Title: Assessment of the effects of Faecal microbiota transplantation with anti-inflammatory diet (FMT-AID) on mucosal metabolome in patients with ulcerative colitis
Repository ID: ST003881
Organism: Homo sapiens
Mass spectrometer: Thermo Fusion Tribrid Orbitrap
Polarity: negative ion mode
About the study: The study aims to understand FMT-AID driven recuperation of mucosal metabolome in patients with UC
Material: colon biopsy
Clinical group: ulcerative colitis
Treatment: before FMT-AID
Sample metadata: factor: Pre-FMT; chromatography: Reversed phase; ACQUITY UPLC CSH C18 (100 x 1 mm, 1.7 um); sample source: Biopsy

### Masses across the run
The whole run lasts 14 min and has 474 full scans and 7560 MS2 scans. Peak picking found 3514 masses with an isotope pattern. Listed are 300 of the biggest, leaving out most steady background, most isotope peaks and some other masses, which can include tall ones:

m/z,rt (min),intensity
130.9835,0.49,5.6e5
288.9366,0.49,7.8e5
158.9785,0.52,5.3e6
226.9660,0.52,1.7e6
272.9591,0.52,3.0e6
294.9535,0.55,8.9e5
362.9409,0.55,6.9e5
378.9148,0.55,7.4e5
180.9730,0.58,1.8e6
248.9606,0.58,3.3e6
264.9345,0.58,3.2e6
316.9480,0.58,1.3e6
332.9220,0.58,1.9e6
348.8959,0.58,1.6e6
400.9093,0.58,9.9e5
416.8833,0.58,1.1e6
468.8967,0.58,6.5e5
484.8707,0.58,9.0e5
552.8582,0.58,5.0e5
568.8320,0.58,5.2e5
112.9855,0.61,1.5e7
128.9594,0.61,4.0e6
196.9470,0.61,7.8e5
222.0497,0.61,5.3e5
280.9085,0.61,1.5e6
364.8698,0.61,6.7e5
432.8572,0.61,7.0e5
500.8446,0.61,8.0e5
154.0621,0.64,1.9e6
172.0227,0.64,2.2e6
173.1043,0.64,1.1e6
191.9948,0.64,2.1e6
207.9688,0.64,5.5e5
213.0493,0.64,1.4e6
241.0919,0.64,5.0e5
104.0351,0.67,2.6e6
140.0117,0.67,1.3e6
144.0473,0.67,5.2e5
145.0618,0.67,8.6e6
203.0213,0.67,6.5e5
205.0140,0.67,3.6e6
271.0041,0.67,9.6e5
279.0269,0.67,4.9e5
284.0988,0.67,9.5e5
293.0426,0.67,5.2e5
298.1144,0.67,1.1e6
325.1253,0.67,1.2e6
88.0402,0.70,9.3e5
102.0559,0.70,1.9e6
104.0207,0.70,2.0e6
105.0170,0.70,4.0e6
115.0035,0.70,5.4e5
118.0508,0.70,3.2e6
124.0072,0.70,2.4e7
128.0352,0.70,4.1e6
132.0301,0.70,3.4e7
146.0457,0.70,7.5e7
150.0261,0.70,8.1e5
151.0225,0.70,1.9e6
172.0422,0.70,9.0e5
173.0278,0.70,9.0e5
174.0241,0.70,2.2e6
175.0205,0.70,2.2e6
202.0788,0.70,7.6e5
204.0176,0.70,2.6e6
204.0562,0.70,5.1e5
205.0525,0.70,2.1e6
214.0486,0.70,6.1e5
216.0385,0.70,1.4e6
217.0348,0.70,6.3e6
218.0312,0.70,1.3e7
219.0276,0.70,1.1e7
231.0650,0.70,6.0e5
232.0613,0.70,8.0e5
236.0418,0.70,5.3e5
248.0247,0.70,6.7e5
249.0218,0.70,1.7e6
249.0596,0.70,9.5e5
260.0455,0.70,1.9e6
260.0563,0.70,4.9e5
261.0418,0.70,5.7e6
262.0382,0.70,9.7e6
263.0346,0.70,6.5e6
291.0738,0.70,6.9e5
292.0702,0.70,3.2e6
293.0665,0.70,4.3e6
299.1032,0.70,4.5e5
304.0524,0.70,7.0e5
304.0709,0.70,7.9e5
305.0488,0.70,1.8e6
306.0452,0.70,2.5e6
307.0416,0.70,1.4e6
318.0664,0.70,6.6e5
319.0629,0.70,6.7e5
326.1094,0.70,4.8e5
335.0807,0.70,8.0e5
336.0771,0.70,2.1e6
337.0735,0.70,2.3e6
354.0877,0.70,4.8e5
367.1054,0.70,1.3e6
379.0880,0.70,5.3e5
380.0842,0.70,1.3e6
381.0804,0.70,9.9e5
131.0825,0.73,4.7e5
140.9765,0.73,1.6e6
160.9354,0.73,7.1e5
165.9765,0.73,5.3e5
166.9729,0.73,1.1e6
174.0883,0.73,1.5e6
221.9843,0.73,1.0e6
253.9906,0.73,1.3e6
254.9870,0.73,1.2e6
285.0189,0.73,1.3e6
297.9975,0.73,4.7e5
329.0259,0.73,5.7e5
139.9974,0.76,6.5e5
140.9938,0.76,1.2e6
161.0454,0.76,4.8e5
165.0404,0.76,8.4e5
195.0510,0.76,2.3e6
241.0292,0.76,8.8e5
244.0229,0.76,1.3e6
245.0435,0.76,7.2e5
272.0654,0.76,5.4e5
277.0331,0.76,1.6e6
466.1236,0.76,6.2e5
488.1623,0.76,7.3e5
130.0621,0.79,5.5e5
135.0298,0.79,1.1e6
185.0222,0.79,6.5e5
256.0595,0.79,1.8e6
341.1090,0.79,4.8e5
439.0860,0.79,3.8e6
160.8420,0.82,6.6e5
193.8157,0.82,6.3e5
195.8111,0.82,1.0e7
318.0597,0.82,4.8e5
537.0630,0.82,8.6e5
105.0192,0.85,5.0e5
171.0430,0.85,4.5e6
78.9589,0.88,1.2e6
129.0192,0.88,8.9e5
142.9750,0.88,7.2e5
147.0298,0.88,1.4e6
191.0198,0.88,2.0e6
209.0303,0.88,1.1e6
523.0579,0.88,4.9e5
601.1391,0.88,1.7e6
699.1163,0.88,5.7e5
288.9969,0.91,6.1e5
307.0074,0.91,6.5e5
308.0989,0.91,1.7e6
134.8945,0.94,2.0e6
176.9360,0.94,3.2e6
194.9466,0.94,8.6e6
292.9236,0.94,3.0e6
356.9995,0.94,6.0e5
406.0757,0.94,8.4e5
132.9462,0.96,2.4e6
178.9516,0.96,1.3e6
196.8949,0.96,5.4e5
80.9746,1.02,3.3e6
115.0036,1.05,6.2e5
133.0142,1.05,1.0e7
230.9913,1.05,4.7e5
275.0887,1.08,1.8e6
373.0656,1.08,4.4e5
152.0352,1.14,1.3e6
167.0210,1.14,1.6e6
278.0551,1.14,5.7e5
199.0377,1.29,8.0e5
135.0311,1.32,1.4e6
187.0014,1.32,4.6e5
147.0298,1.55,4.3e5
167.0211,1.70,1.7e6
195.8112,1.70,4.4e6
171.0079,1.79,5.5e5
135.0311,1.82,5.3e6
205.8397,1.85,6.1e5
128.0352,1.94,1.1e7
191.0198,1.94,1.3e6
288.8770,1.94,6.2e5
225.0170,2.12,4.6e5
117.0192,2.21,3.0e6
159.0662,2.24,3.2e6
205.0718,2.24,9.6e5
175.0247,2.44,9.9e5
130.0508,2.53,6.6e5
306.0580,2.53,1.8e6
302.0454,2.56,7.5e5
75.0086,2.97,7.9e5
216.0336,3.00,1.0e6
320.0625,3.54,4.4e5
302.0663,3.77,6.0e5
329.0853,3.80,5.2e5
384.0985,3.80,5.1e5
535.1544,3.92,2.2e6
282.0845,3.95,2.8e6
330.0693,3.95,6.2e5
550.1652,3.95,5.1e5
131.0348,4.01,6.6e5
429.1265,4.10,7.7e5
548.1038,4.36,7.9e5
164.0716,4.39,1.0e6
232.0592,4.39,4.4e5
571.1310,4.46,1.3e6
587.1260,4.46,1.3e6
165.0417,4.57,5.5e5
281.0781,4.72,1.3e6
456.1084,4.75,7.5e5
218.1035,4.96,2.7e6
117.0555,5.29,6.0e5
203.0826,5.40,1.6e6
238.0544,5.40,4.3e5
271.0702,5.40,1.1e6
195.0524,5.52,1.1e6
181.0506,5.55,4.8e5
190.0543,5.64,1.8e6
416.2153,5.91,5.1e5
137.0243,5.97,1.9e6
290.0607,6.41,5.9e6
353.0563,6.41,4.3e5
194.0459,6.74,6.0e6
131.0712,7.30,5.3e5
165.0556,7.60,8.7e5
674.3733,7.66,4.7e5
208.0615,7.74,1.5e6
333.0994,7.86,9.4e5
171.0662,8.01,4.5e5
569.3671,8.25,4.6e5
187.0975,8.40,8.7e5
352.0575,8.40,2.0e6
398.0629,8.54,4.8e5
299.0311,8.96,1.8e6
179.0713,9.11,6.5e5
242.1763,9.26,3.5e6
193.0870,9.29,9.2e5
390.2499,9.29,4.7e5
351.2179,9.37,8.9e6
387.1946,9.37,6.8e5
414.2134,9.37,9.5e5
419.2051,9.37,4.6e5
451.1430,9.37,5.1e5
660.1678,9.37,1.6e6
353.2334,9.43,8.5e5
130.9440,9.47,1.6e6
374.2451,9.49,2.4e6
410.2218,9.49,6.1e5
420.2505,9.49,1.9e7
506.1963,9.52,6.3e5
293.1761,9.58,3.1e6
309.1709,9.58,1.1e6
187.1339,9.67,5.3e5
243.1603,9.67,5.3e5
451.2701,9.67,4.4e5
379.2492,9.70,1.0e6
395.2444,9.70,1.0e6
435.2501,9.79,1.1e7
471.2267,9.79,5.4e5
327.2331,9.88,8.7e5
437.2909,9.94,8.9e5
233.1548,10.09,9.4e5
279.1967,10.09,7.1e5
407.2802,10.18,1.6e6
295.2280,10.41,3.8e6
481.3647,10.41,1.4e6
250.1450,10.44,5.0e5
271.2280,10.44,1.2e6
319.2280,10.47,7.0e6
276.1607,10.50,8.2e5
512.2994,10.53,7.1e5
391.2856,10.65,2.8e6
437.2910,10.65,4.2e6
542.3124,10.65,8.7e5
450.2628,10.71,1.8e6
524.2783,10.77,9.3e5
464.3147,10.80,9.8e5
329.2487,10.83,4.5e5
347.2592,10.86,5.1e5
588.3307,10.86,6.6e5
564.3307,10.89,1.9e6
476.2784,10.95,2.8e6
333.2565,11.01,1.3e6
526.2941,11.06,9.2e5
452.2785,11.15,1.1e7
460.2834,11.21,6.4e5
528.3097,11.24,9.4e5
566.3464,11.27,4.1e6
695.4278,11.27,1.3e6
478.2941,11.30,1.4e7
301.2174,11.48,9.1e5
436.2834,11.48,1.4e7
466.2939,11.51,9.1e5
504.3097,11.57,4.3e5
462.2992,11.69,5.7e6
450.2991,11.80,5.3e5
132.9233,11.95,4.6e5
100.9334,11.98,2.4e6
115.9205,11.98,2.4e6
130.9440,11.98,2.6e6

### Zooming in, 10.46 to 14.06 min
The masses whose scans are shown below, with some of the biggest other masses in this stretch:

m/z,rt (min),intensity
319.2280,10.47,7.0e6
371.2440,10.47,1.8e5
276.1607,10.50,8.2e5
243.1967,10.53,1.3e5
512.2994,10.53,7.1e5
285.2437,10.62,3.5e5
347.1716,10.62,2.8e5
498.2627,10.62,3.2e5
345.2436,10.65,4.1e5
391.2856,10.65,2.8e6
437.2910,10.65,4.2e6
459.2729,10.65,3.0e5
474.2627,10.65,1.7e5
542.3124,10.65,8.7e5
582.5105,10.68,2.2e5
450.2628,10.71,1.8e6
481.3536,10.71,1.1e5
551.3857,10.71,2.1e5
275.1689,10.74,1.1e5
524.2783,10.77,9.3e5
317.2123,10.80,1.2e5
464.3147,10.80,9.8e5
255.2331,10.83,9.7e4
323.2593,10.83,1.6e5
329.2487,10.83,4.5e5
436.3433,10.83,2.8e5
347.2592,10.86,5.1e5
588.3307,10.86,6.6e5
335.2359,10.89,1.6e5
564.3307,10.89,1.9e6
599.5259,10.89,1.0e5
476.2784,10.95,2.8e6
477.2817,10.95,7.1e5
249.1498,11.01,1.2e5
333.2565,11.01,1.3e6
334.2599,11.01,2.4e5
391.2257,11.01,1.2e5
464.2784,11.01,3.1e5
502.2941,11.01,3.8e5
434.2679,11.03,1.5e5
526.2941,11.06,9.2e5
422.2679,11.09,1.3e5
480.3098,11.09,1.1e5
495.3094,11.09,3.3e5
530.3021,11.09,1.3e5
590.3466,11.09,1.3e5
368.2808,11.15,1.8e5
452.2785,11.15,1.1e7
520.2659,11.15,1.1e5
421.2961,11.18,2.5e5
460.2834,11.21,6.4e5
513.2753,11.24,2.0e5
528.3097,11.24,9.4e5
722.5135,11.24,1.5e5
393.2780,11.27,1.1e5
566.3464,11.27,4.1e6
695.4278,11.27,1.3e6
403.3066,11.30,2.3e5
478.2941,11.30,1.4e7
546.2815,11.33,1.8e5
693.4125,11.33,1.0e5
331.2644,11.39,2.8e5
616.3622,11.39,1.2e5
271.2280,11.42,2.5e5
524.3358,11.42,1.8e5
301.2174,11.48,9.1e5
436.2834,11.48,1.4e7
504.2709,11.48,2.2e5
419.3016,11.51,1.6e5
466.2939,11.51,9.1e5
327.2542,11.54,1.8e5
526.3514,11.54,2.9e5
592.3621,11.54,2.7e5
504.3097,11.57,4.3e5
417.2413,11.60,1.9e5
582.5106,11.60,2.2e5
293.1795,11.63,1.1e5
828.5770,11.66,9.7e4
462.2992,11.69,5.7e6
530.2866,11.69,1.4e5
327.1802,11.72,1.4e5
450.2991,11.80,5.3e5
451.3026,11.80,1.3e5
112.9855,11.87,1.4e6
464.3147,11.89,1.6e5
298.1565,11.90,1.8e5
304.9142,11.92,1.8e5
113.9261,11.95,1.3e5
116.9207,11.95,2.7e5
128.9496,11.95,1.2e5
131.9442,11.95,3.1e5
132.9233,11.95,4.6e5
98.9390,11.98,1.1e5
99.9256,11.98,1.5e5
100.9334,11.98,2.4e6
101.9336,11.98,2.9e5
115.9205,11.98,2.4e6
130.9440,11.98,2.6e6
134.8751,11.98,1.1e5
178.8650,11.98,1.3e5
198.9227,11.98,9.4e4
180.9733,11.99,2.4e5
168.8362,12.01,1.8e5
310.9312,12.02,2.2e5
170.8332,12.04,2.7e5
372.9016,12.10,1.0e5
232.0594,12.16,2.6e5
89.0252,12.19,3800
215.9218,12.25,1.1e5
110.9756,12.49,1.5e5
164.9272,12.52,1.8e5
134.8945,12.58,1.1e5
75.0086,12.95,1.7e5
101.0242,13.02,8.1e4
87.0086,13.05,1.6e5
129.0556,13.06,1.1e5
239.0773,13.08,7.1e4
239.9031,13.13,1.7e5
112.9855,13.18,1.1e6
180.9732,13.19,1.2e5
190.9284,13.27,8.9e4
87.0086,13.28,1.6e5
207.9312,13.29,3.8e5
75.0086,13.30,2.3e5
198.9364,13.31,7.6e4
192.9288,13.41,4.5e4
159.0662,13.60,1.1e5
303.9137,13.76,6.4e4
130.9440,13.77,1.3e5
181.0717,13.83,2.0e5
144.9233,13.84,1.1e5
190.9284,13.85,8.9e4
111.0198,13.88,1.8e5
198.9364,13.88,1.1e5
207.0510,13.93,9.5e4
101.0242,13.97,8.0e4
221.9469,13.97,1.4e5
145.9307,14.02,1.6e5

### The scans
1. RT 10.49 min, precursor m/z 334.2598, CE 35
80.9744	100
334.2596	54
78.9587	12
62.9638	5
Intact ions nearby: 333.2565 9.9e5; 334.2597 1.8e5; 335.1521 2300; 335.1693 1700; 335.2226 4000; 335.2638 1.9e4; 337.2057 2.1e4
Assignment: Likely formula C18H39O3P ([M-H]-, ion C18H38O3P-). What was isolated is the M+1 isotope of that ion.

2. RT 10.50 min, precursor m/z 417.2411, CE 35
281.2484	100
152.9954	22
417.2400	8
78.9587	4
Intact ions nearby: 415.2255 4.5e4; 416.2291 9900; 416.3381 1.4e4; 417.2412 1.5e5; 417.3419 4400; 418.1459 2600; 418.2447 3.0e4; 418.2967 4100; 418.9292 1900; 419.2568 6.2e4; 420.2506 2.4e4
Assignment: Tentatively CPA(18:1(9Z)/0:0), CCCCCCCCC=CCCCCCCCC(=O)OCC1COP(=O)(O)O1 or a related isomer (C21H39O6P, [M-H]-). Likely class: Glycerophospholipids.
Fragment ions: 417.2400 precursor | 281.2484 C18H33O2- (C3H5O4P lost) | 152.9954 C3H6O5P- | 78.9587 O3P-

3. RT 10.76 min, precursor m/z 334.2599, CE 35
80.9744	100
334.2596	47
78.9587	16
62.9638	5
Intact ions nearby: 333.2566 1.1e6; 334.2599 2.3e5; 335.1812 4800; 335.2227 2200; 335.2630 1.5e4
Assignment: Likely formula C18H39O3P ([M-H]-, ion C18H38O3P-). What was isolated is the M+1 isotope of that ion.

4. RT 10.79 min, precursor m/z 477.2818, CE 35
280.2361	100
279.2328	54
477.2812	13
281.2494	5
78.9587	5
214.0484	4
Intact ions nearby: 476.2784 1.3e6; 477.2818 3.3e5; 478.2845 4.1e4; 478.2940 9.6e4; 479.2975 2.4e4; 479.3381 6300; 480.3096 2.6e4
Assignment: Composition C23H43NO7P-; not identified further. What was isolated is the M+1 isotope of that ion.

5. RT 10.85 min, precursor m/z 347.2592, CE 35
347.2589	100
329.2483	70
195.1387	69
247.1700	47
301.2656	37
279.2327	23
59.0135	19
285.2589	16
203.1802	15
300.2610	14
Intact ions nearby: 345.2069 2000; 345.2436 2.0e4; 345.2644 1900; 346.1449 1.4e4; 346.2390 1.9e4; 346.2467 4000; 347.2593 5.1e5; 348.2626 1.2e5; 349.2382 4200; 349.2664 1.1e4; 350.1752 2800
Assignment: Lipid FA 22:4;O (C22H36O3, [M-H]-); chains and positions are not fixed.
Fragment ions: 347.2589 precursor | 329.2483 C22H33O2- (H2O lost) | 285.2589 C21H33- (CH2O3 lost) | 279.2327 C18H31O2- (C4H4O lost) | 247.1700 C16H23O2- (C6H12O lost) | 203.1802 C15H23- (C7H12O3 lost) | 195.1387 C12H19O2- (C10H16O lost) | 59.0135 C2H3O2-

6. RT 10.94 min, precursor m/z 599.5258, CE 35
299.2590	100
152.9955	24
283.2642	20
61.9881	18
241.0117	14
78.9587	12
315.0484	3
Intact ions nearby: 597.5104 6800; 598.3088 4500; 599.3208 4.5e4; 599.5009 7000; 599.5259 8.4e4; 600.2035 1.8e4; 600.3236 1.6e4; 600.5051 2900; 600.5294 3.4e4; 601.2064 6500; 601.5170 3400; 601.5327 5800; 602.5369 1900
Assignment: Tentative composition C36H71O6-.
Fragment ions: 299.2590 C18H35O3- | 283.2642 C18H35O2-

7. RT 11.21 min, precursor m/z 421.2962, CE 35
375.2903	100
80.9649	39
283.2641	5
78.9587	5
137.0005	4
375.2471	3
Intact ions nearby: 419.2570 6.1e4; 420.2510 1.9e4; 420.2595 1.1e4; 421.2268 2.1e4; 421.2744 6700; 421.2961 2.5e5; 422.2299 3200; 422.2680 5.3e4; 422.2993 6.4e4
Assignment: Composition C25H41O5-; not identified further.
Fragment ions: 375.2903 C24H39O3- (CH2O2 lost) | 283.2641 C18H35O2- (C7H6O3 lost)

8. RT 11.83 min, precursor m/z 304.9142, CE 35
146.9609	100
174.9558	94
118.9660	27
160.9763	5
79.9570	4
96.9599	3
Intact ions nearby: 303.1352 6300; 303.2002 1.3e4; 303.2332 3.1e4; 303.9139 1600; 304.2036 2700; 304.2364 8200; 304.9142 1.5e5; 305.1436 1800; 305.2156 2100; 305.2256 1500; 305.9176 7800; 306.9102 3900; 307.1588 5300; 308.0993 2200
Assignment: Reads as inorganic or metal-containing ion.

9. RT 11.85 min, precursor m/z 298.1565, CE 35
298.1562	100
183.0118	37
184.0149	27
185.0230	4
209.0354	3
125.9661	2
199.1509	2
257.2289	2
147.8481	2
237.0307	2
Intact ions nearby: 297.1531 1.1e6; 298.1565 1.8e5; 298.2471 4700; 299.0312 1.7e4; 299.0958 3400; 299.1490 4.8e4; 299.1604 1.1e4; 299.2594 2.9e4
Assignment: Likely formula C16H26O3S ([M-H]-, ion C16H25O3S-). Likely class: Benzene and substituted derivatives. What was isolated is the M+1 isotope of that ion.

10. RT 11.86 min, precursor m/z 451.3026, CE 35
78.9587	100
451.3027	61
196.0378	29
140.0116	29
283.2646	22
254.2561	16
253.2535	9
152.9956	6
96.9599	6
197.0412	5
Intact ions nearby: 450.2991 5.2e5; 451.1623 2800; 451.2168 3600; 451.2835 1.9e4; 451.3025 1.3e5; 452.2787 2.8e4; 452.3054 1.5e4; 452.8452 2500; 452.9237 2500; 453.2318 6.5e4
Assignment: Probably LPE O-17:1, C22H46NO6P, as [M-H]-. What was isolated is the M+1 isotope of that ion.

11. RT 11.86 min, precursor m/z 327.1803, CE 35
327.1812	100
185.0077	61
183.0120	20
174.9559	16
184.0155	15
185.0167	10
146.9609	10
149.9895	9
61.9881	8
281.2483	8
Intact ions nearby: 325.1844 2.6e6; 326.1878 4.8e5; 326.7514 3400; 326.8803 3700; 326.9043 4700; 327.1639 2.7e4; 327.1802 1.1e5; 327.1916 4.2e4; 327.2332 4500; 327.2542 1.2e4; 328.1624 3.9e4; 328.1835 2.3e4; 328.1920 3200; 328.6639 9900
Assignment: Tentative composition C18H29O3S-. What was isolated is the M+2 isotope of that ion.

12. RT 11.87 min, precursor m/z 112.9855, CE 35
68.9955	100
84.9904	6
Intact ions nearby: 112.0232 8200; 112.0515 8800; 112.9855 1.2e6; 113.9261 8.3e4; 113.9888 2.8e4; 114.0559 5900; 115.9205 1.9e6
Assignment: Likely Trifluoroacetic acid, O=C(O)C(F)(F)F (C2HF3O2, [M-H]-). Likely class: Carboxylic acids and derivatives.
Chance of each structure for C2HF3O2 [M-H]-: Trifluoroacetic acid, O=C(O)C(F)(F)F 77% | none of these 23%
Fragment ions: 84.9904 CF3O- (CO lost) | 68.9955 CF3- (CO2 lost)

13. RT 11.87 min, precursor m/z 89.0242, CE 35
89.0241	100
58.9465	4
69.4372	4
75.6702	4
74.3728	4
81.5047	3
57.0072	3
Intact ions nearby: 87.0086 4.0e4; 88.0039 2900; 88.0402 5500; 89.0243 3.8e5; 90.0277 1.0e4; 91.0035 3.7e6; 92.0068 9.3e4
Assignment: Composition C3H5O3-; not identified further. A better scan would help confirm this.

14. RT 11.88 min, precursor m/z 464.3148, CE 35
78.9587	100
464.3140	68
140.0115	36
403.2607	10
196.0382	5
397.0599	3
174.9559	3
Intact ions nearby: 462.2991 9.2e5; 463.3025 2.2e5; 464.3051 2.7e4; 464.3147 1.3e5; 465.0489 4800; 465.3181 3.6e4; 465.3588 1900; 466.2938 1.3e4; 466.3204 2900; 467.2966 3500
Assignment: Probably LPE O-18:1, C23H48NO6P, as [M-H]-.
Fragment ions: 464.3140 precursor | 403.2607 C21H40O5P- (C2H7NO lost) | 196.0382 C5H11NO5P- | 140.0115 C2H7NO4P- | 78.9587 O3P-

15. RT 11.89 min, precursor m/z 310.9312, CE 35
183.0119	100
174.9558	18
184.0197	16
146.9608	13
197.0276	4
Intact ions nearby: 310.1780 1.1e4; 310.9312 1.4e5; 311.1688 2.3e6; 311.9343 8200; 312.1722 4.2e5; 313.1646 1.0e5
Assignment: Reads as inorganic or metal-containing ion. A better scan would help confirm this. The spectrum may be mixed.

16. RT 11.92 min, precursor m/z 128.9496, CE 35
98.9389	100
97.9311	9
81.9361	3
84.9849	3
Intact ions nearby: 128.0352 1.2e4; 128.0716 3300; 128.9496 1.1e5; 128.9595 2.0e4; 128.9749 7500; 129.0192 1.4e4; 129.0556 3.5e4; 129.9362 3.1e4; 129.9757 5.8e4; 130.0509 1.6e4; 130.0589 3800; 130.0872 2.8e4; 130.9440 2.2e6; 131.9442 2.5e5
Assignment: Reads as inorganic or metal-containing ion.

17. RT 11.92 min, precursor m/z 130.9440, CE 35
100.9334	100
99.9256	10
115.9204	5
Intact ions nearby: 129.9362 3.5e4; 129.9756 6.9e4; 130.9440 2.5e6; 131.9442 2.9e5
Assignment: Reads as inorganic or metal-containing ion.

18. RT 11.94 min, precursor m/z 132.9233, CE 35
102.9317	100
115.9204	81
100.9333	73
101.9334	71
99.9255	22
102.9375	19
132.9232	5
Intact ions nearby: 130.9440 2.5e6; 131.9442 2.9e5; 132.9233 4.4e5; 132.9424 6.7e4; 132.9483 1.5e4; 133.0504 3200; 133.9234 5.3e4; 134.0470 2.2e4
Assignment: Reads as inorganic or metal-containing ion.

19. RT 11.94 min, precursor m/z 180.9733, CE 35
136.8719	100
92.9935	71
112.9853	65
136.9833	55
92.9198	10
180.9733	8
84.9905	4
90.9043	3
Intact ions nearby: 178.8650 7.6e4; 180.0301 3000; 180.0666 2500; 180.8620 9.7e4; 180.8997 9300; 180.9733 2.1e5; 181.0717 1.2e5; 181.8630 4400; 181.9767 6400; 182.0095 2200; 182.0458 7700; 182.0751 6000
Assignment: Reads as inorganic or metal-containing ion. The spectrum may be mixed.

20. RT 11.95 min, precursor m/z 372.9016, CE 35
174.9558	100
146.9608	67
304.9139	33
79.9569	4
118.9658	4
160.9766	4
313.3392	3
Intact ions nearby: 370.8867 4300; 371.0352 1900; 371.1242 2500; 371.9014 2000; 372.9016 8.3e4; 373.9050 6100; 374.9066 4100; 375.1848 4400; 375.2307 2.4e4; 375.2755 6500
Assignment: Reads as inorganic or metal-containing ion.

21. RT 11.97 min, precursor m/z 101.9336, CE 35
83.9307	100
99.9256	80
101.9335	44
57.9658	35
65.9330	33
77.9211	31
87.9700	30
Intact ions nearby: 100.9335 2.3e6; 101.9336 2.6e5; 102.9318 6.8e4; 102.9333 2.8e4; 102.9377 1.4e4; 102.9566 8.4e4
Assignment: Reads as inorganic or metal-containing ion.

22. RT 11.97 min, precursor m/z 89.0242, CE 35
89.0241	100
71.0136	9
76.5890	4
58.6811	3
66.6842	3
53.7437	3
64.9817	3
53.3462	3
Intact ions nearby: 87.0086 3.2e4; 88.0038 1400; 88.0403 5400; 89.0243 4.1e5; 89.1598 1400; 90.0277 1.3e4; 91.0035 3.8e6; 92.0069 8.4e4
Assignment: Likely formula C3H6O3 ([M-H]-, ion C3H5O3-).

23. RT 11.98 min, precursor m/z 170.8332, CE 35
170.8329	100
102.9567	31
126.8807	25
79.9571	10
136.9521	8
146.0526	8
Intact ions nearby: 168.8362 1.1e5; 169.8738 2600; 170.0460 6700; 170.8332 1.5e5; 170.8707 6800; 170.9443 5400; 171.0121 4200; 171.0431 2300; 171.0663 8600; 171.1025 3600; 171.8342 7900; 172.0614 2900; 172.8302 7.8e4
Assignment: Reads as inorganic or metal-containing ion.

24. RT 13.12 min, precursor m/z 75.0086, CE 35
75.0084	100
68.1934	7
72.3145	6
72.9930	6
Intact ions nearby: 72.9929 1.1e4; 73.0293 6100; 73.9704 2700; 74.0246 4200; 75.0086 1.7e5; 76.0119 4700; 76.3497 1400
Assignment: Composition C2H3O3-; not identified further. May be an in-source fragment.

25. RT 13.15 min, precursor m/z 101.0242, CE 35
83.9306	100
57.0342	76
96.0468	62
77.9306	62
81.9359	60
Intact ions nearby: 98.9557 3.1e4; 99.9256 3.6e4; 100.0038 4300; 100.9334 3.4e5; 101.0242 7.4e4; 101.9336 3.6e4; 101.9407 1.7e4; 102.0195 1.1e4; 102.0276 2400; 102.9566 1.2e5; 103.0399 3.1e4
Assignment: Tentative composition C4H5O3-. A better scan would help confirm this. Much of the strong signal is not assigned to this ion. The spectrum may be mixed.

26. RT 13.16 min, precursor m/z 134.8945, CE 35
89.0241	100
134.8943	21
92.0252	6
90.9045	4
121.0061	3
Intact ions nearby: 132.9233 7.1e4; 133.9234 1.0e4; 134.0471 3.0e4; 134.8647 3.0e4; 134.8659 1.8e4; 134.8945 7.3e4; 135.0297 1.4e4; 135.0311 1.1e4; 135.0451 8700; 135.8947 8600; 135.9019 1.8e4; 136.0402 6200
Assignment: Reads as inorganic or metal-containing ion. A better scan would help confirm this. The spectrum may be mixed.

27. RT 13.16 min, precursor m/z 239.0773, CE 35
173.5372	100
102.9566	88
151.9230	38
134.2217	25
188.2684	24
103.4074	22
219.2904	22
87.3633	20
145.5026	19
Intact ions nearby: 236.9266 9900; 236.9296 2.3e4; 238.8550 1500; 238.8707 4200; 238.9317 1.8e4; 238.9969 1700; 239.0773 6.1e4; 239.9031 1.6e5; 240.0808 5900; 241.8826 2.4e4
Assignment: Tentative composition C8H15O8-. A better scan would help confirm this. Much of the strong signal is not assigned to this ion.

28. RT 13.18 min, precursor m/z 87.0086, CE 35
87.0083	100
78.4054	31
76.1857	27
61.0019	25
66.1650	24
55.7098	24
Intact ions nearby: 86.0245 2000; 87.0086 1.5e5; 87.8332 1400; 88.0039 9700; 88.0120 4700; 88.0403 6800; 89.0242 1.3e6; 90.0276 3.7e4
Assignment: Composition C3H3O3-; not identified further. May be an in-source fragment. Much of the strong signal is not assigned to this ion.

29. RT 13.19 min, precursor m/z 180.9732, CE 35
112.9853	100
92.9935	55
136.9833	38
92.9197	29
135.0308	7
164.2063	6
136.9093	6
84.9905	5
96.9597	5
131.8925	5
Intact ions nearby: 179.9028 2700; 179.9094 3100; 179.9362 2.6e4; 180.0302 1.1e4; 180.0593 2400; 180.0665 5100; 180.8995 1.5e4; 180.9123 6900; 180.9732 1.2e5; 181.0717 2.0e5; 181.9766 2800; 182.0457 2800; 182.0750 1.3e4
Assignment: Tentatively Trifluoroacetic acid, O=C(O)C(F)(F)F (C2HF3O2, [M-H+HCOONa]-). Another ion of the same compound would help confirm this. The spectrum may be mixed.
Fragment ions: 136.9833 C2HF3NaO2- (CO2 lost) | 112.9853 C2F3O2- (CHNaO2 lost) | 84.9905 CF3O- (C2HNaO3 lost)

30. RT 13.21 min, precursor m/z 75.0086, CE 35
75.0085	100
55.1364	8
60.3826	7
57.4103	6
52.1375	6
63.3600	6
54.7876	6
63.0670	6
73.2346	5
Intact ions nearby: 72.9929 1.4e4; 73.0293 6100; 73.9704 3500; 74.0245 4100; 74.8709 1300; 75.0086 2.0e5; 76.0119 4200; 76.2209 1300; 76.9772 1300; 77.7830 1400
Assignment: Composition C2H3O3-; not identified further. A better scan would help confirm this.

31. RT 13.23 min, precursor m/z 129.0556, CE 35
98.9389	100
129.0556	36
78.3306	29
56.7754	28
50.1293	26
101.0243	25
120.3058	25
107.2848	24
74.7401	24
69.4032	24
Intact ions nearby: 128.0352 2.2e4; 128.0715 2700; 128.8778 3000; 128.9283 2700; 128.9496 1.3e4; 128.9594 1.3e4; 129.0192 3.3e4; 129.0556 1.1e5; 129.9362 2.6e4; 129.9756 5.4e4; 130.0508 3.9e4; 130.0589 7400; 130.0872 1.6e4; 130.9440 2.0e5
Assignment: Tentative composition C6H9O3-. A better scan would help confirm this. Much of the strong signal is not assigned to this ion.

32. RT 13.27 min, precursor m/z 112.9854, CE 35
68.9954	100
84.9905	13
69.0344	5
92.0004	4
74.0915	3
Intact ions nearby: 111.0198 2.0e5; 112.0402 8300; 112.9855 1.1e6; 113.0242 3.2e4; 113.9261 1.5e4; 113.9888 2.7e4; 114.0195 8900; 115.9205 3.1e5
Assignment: Likely Trifluoroacetic acid, O=C(O)C(F)(F)F (C2HF3O2, [M-H]-). Likely class: Carboxylic acids and derivatives.
Chance of each structure for C2HF3O2 [M-H]-: Trifluoroacetic acid, O=C(O)C(F)(F)F 81% | none of these 19%
Fragment ions: 84.9905 CF3O- (CO lost) | 68.9954 CF3- (CO2 lost)

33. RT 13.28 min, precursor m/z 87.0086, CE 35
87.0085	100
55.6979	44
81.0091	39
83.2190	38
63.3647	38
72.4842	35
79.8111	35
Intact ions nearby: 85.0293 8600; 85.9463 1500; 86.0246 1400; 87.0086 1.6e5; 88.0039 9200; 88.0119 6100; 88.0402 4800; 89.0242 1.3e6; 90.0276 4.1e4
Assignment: Composition C3H3O3-; not identified further. May be an in-source fragment. Much of the strong signal is not assigned to this ion.

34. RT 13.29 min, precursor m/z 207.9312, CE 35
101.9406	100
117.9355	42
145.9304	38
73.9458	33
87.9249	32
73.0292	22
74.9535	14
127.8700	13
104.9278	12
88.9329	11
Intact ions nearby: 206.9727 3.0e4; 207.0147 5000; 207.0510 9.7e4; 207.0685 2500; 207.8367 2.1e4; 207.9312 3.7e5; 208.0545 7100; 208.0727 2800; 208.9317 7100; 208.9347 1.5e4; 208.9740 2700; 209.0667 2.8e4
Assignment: Reads as inorganic or metal-containing ion.

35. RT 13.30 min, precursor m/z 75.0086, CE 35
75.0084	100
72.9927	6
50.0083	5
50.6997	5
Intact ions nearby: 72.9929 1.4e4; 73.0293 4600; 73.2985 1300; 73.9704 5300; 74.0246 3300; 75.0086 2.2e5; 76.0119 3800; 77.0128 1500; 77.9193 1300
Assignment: Composition C2H3O3-; not identified further. A better scan would help confirm this.

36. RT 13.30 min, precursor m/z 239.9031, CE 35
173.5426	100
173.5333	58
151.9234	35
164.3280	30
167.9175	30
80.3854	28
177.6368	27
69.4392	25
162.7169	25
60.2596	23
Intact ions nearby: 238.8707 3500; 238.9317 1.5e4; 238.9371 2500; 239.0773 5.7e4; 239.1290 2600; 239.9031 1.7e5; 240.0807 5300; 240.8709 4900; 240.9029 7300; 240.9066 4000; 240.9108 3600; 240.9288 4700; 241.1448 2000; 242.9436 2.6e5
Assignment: Tentative composition C6HCl3NO3-. A better scan would help confirm this. Much of the strong signal is not assigned to this ion.

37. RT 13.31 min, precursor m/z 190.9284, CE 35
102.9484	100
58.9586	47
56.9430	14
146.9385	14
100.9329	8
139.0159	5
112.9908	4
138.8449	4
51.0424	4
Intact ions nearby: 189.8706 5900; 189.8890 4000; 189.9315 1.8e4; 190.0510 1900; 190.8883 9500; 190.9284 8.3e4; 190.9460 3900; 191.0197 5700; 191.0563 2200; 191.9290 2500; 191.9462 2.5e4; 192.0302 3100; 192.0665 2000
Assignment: Reads as inorganic or metal-containing ion.

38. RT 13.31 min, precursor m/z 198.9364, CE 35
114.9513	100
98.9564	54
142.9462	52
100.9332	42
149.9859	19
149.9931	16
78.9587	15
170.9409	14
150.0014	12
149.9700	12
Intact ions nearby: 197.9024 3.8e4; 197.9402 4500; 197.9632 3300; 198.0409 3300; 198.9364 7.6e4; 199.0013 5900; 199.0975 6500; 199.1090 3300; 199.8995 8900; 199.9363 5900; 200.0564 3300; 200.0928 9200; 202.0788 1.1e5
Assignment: Reads as inorganic or metal-containing ion.

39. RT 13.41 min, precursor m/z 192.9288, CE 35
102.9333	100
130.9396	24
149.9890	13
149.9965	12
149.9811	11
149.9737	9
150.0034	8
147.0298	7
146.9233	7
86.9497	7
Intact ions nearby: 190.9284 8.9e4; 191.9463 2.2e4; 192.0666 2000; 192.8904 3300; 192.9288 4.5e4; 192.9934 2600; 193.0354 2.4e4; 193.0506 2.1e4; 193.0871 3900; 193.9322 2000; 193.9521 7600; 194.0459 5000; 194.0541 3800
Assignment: Reads as inorganic or metal-containing ion. The spectrum may be mixed.

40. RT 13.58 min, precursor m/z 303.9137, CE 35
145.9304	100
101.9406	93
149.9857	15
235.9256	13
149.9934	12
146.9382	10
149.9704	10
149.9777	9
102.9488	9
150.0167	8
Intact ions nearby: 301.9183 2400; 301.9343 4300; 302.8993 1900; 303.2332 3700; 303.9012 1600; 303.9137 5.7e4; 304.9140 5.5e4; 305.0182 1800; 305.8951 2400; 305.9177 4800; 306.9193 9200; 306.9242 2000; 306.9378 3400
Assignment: Reads as inorganic or metal-containing ion.

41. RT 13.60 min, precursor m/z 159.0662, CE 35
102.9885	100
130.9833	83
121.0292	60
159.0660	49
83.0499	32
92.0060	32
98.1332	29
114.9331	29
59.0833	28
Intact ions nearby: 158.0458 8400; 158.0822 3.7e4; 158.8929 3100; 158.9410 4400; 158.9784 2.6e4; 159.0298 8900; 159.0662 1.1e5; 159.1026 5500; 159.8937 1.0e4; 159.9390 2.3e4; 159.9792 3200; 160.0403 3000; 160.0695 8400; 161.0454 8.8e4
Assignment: Composition C7H11O4-; not identified further. A better scan would help confirm this. Much of the strong signal is not assigned to this ion.

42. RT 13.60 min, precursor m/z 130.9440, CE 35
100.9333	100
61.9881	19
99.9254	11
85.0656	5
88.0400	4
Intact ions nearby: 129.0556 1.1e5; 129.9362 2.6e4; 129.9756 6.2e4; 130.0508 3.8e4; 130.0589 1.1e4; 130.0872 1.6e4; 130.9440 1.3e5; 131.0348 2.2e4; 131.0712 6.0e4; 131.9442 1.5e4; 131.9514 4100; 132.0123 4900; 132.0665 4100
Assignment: Reads as inorganic or metal-containing ion.

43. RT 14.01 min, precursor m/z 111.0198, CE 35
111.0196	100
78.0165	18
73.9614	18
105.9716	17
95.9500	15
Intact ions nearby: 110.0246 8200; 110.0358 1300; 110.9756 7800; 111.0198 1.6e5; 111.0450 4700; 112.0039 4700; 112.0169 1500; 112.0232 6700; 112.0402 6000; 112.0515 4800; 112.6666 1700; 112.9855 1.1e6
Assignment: Reads as inorganic or metal-containing ion.

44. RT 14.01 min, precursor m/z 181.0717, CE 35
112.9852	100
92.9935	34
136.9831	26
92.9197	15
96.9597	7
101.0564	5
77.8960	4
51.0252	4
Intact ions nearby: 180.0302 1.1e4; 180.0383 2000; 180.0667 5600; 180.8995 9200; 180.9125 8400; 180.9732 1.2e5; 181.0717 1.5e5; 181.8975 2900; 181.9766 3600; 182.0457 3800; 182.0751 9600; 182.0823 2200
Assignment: Tentative composition C6H13O6-. Much of the strong signal is not assigned to this ion. The spectrum may be mixed.

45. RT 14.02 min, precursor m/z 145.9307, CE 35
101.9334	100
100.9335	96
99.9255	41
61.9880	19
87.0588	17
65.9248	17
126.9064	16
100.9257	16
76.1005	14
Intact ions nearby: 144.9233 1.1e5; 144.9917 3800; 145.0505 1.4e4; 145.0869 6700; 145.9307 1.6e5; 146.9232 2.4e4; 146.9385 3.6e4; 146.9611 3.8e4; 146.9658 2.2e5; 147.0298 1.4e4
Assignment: Reads as inorganic or metal-containing ion.

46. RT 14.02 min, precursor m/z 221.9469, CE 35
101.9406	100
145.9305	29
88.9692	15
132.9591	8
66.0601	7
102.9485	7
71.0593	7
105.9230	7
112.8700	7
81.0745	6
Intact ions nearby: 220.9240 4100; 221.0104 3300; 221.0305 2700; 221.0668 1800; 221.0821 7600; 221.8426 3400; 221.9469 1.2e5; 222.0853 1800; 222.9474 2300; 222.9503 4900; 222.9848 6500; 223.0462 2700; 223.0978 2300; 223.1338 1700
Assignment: Reads as inorganic or metal-containing ion.

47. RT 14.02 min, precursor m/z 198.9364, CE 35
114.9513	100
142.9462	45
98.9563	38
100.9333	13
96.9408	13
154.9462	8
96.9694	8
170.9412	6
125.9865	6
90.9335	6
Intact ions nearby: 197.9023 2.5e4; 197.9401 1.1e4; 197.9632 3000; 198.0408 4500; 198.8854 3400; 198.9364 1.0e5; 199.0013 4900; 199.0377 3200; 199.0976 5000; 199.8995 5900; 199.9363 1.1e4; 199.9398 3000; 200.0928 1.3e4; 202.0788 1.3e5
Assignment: Reads as inorganic or metal-containing ion.

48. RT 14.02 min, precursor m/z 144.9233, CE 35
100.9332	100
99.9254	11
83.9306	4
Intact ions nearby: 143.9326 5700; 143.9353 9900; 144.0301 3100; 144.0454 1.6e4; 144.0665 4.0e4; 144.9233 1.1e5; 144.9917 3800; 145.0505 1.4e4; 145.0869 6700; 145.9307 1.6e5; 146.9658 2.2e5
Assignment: Reads as inorganic or metal-containing ion.

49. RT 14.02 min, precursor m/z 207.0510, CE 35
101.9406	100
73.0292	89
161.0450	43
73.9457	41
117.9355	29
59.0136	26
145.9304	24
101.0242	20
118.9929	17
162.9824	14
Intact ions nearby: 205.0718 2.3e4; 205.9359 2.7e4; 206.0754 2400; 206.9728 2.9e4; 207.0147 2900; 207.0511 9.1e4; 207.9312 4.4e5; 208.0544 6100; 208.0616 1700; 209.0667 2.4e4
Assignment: Composition C7H11O7-; not identified further. Much of the strong signal is not assigned to this ion.

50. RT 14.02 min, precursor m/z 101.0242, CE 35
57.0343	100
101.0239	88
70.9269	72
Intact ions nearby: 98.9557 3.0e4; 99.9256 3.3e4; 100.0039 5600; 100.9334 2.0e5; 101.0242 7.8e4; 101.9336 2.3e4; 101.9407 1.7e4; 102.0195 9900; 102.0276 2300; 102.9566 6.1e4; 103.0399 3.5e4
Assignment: Likely formula C4H6O3 ([M-H]-, ion C4H5O3-). The spectrum may be mixed.
Chance of each structure for C4H6O3 [M-H]-: Acetoacetic acid, CC(=O)CC(=O)O 8% | Succinic acid semialdehyde, O=CCCC(=O)O 8% | 3-hydroxy-2-methylprop-2-enoic acid, CC(=CO)C(=O)O 8% | 2-hydroxy-2-butenoic acid, CC=C(O)C(=O)O 8% | none of these 68%
Fragment ions: 101.0239 precursor | 57.0343 C3H5O- (CO2 lost)

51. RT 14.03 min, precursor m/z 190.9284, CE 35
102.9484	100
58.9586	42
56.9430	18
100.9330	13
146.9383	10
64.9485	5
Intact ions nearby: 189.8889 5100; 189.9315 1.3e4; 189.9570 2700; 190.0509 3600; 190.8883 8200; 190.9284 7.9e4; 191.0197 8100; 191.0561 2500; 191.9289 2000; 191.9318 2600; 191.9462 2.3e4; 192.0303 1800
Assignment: Reads as inorganic or metal-containing ion.

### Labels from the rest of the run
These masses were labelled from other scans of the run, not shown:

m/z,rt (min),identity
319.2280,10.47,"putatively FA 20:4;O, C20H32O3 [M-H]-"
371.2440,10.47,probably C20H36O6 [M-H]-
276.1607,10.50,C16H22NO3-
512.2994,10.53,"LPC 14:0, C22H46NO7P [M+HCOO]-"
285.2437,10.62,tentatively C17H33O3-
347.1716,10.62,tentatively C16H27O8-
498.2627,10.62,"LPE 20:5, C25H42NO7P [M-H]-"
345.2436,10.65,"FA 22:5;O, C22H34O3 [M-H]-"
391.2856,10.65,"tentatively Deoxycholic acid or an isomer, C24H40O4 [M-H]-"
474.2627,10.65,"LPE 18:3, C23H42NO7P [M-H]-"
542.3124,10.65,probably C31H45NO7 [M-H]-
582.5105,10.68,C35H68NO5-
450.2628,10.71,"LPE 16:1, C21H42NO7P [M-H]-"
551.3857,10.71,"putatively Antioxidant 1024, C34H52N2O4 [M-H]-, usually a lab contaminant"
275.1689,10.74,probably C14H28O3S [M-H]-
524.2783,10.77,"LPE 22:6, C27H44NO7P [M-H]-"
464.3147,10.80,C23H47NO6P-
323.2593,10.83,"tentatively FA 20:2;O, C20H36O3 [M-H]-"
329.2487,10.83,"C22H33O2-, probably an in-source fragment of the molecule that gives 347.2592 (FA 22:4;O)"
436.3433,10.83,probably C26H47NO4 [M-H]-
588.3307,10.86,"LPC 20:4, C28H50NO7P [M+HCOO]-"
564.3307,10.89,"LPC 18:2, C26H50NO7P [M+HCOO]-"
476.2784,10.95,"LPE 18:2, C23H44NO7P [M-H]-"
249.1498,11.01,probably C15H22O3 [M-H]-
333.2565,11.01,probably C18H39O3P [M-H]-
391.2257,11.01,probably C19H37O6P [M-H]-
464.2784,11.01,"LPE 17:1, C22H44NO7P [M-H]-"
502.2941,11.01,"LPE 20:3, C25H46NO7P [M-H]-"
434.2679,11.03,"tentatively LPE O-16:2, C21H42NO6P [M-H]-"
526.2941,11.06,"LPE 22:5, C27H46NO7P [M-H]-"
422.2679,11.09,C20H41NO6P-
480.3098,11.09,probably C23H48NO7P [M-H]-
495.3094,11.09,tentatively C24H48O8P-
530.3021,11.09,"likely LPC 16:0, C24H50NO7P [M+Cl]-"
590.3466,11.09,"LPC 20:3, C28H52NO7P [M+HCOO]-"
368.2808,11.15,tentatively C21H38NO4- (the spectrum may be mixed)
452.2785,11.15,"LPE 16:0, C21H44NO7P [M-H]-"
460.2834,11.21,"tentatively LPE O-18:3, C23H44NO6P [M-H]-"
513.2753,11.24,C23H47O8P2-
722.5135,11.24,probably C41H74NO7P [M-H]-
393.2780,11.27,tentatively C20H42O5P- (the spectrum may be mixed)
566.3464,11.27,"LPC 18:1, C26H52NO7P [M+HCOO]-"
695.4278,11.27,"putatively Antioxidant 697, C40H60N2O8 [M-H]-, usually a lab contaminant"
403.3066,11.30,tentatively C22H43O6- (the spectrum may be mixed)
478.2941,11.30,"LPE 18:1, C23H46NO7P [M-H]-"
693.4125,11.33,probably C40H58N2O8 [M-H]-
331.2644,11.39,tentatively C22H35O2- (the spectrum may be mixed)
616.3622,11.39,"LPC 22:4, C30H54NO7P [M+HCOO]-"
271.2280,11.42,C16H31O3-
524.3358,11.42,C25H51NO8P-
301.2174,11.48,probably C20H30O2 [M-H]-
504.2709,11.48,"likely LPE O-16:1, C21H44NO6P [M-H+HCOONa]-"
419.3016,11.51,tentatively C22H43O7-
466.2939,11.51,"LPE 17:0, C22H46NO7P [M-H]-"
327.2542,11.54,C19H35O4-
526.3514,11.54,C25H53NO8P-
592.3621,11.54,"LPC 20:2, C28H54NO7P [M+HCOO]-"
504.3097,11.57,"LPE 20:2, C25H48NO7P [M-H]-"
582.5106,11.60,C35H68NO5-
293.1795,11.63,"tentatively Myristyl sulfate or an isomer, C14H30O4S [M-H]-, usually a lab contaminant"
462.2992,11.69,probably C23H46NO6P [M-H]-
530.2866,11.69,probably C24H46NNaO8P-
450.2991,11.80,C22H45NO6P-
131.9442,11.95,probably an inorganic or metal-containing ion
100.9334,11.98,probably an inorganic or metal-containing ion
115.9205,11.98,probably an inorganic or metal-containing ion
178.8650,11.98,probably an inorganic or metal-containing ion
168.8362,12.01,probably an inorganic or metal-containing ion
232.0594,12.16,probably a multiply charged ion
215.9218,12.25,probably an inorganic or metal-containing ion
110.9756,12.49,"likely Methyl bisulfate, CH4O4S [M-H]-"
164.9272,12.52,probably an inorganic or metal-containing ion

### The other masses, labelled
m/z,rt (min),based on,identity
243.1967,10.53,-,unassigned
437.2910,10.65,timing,probably [M+HCOO]- of the molecule that gives 391.2856 (tentatively Deoxycholic acid or an isomer)
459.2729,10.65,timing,probably [M-H+HCOONa]- of the molecule that gives 391.2856 (tentatively Deoxycholic acid or an isomer)
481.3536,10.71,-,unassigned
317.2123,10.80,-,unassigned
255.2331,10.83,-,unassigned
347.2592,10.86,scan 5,"FA 22:4;O, C22H36O3 [M-H]-"
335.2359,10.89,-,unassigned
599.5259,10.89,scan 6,tentatively C36H71O6-
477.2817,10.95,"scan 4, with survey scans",probably an isotope peak of 476.2784
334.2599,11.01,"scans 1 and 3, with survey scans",probably an isotope peak of 333.2565
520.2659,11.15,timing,probably [M-H+HCOONa]- of the molecule that gives 452.2785 (LPE 16:0)
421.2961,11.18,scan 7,C25H41O5-
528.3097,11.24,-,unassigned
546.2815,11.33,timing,probably [M-H+HCOONa]- of the molecule that gives 478.2941 (LPE 18:1)
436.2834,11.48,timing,probably [M-H]- of the molecule that gives 504.2709 (likely LPE O-16:1)
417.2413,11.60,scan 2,"tentatively CPA(18:1(9Z)/0:0) or an isomer, C21H39O6P [M-H]-"
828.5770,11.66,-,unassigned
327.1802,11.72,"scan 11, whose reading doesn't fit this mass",unassigned
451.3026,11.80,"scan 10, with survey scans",probably an isotope peak of 450.2991
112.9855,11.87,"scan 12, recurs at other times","likely Trifluoroacetic acid, C2HF3O2 [M-H]-, usually a lab contaminant (perhaps background, or a peak's tail)"
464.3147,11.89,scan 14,"likely LPE O-18:1, C23H48NO6P [M-H]-"
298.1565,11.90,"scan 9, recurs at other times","perhaps an isotope peak of C16H25O3S- (perhaps background, or a peak's tail)"
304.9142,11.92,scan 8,probably an inorganic or metal-containing ion
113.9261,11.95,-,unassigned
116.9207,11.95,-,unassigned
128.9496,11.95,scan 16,probably an inorganic or metal-containing ion
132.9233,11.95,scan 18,probably an inorganic or metal-containing ion
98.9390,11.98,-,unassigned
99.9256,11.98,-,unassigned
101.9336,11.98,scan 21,probably an inorganic or metal-containing ion
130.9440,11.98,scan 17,probably an inorganic or metal-containing ion
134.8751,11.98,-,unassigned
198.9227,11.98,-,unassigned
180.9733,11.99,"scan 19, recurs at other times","probably an inorganic or metal-containing ion (perhaps background, or a peak's tail)"
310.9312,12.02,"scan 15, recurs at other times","probably an inorganic or metal-containing ion (perhaps background, or a peak's tail)"
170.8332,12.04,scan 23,probably an inorganic or metal-containing ion
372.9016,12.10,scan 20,probably an inorganic or metal-containing ion
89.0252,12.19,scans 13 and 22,probably C3H6O3 [M-H]-
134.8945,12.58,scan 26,probably an inorganic or metal-containing ion
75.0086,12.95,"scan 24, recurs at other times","probably C2H3O3- (perhaps background, or a peak's tail)"
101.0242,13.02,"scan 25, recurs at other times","tentatively C4H5O3- (the spectrum may be mixed) (perhaps background, or a peak's tail)"
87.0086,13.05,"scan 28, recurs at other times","probably C3H3O3- (the spectrum may be mixed) (perhaps background, or a peak's tail)"
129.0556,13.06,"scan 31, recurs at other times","tentatively C6H9O3- (the spectrum may be mixed) (perhaps background, or a peak's tail)"
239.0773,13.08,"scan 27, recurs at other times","tentatively C8H15O8- (the spectrum may be mixed) (perhaps background, or a peak's tail)"
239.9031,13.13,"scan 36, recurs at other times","tentatively C6HCl3NO3- (the spectrum may be mixed) (perhaps background, or a peak's tail)"
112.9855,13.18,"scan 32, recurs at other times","likely Trifluoroacetic acid, C2HF3O2 [M-H]-, usually a lab contaminant (perhaps background, or a peak's tail)"
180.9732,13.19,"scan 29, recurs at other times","tentatively Trifluoroacetic acid, C2HF3O2 [M-H+HCOONa]- (the spectrum may be mixed), usually a lab contaminant (perhaps background, or a peak's tail)"
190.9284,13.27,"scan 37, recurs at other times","probably an inorganic or metal-containing ion (perhaps background, or a peak's tail)"
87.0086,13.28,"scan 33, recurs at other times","probably C3H3O3- (the spectrum may be mixed) (perhaps background, or a peak's tail)"
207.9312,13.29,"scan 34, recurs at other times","probably an inorganic or metal-containing ion (perhaps background, or a peak's tail)"
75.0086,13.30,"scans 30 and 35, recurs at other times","probably C2H3O3- (perhaps background, or a peak's tail)"
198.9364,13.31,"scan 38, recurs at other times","probably an inorganic or metal-containing ion (perhaps background, or a peak's tail)"
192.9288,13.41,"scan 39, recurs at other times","probably an inorganic or metal-containing ion (perhaps background, or a peak's tail)"
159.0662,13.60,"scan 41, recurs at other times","probably C7H11O4- (the spectrum may be mixed) (perhaps background, or a peak's tail)"
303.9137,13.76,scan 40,probably an inorganic or metal-containing ion
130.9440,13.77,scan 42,probably an inorganic or metal-containing ion
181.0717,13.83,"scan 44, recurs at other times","tentatively C6H13O6- (the spectrum may be mixed) (perhaps background, or a peak's tail)"
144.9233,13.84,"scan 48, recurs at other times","probably an inorganic or metal-containing ion (perhaps background, or a peak's tail)"
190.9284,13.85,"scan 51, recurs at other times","probably an inorganic or metal-containing ion (perhaps background, or a peak's tail)"
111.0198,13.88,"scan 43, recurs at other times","probably an inorganic or metal-containing ion (perhaps background, or a peak's tail)"
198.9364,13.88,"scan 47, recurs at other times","probably an inorganic or metal-containing ion (perhaps background, or a peak's tail)"
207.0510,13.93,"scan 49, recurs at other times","probably C7H11O7- (the spectrum may be mixed) (perhaps background, or a peak's tail)"
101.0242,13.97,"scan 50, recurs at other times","probably C4H6O3 [M-H]- (the spectrum may be mixed) (perhaps background, or a peak's tail)"
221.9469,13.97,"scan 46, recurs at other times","probably an inorganic or metal-containing ion (perhaps background, or a peak's tail)"
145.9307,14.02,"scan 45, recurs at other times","probably an inorganic or metal-containing ion (perhaps background, or a peak's tail)"

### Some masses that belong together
- At 10.65 min, 3 masses probably come from one molecule, tentatively Deoxycholic acid or an isomer (C24H40O4): 391.2856 [M-H]-, 437.2910 [M+HCOO]- and 459.2729 [M-H+HCOONa]-.
- At 10.86 min, 2 masses probably come from one molecule, FA 22:4;O (C22H36O3): 347.2592 [M-H]- and 329.2487 fragment.
- At 11.15 min, 2 masses probably come from one molecule, LPE 16:0 (C21H44NO7P): 452.2785 [M-H]- and 520.2659 [M-H+HCOONa]-.
- At 11.30 min, 2 masses probably come from one molecule, LPE 18:1 (C23H46NO7P): 478.2941 [M-H]- and 546.2815 [M-H+HCOONa]-.
- At 11.48 min, 2 masses probably come from one molecule, likely LPE O-16:1 (C21H44NO6P): 504.2709 [M-H+HCOONa]- and 436.2834 [M-H]-.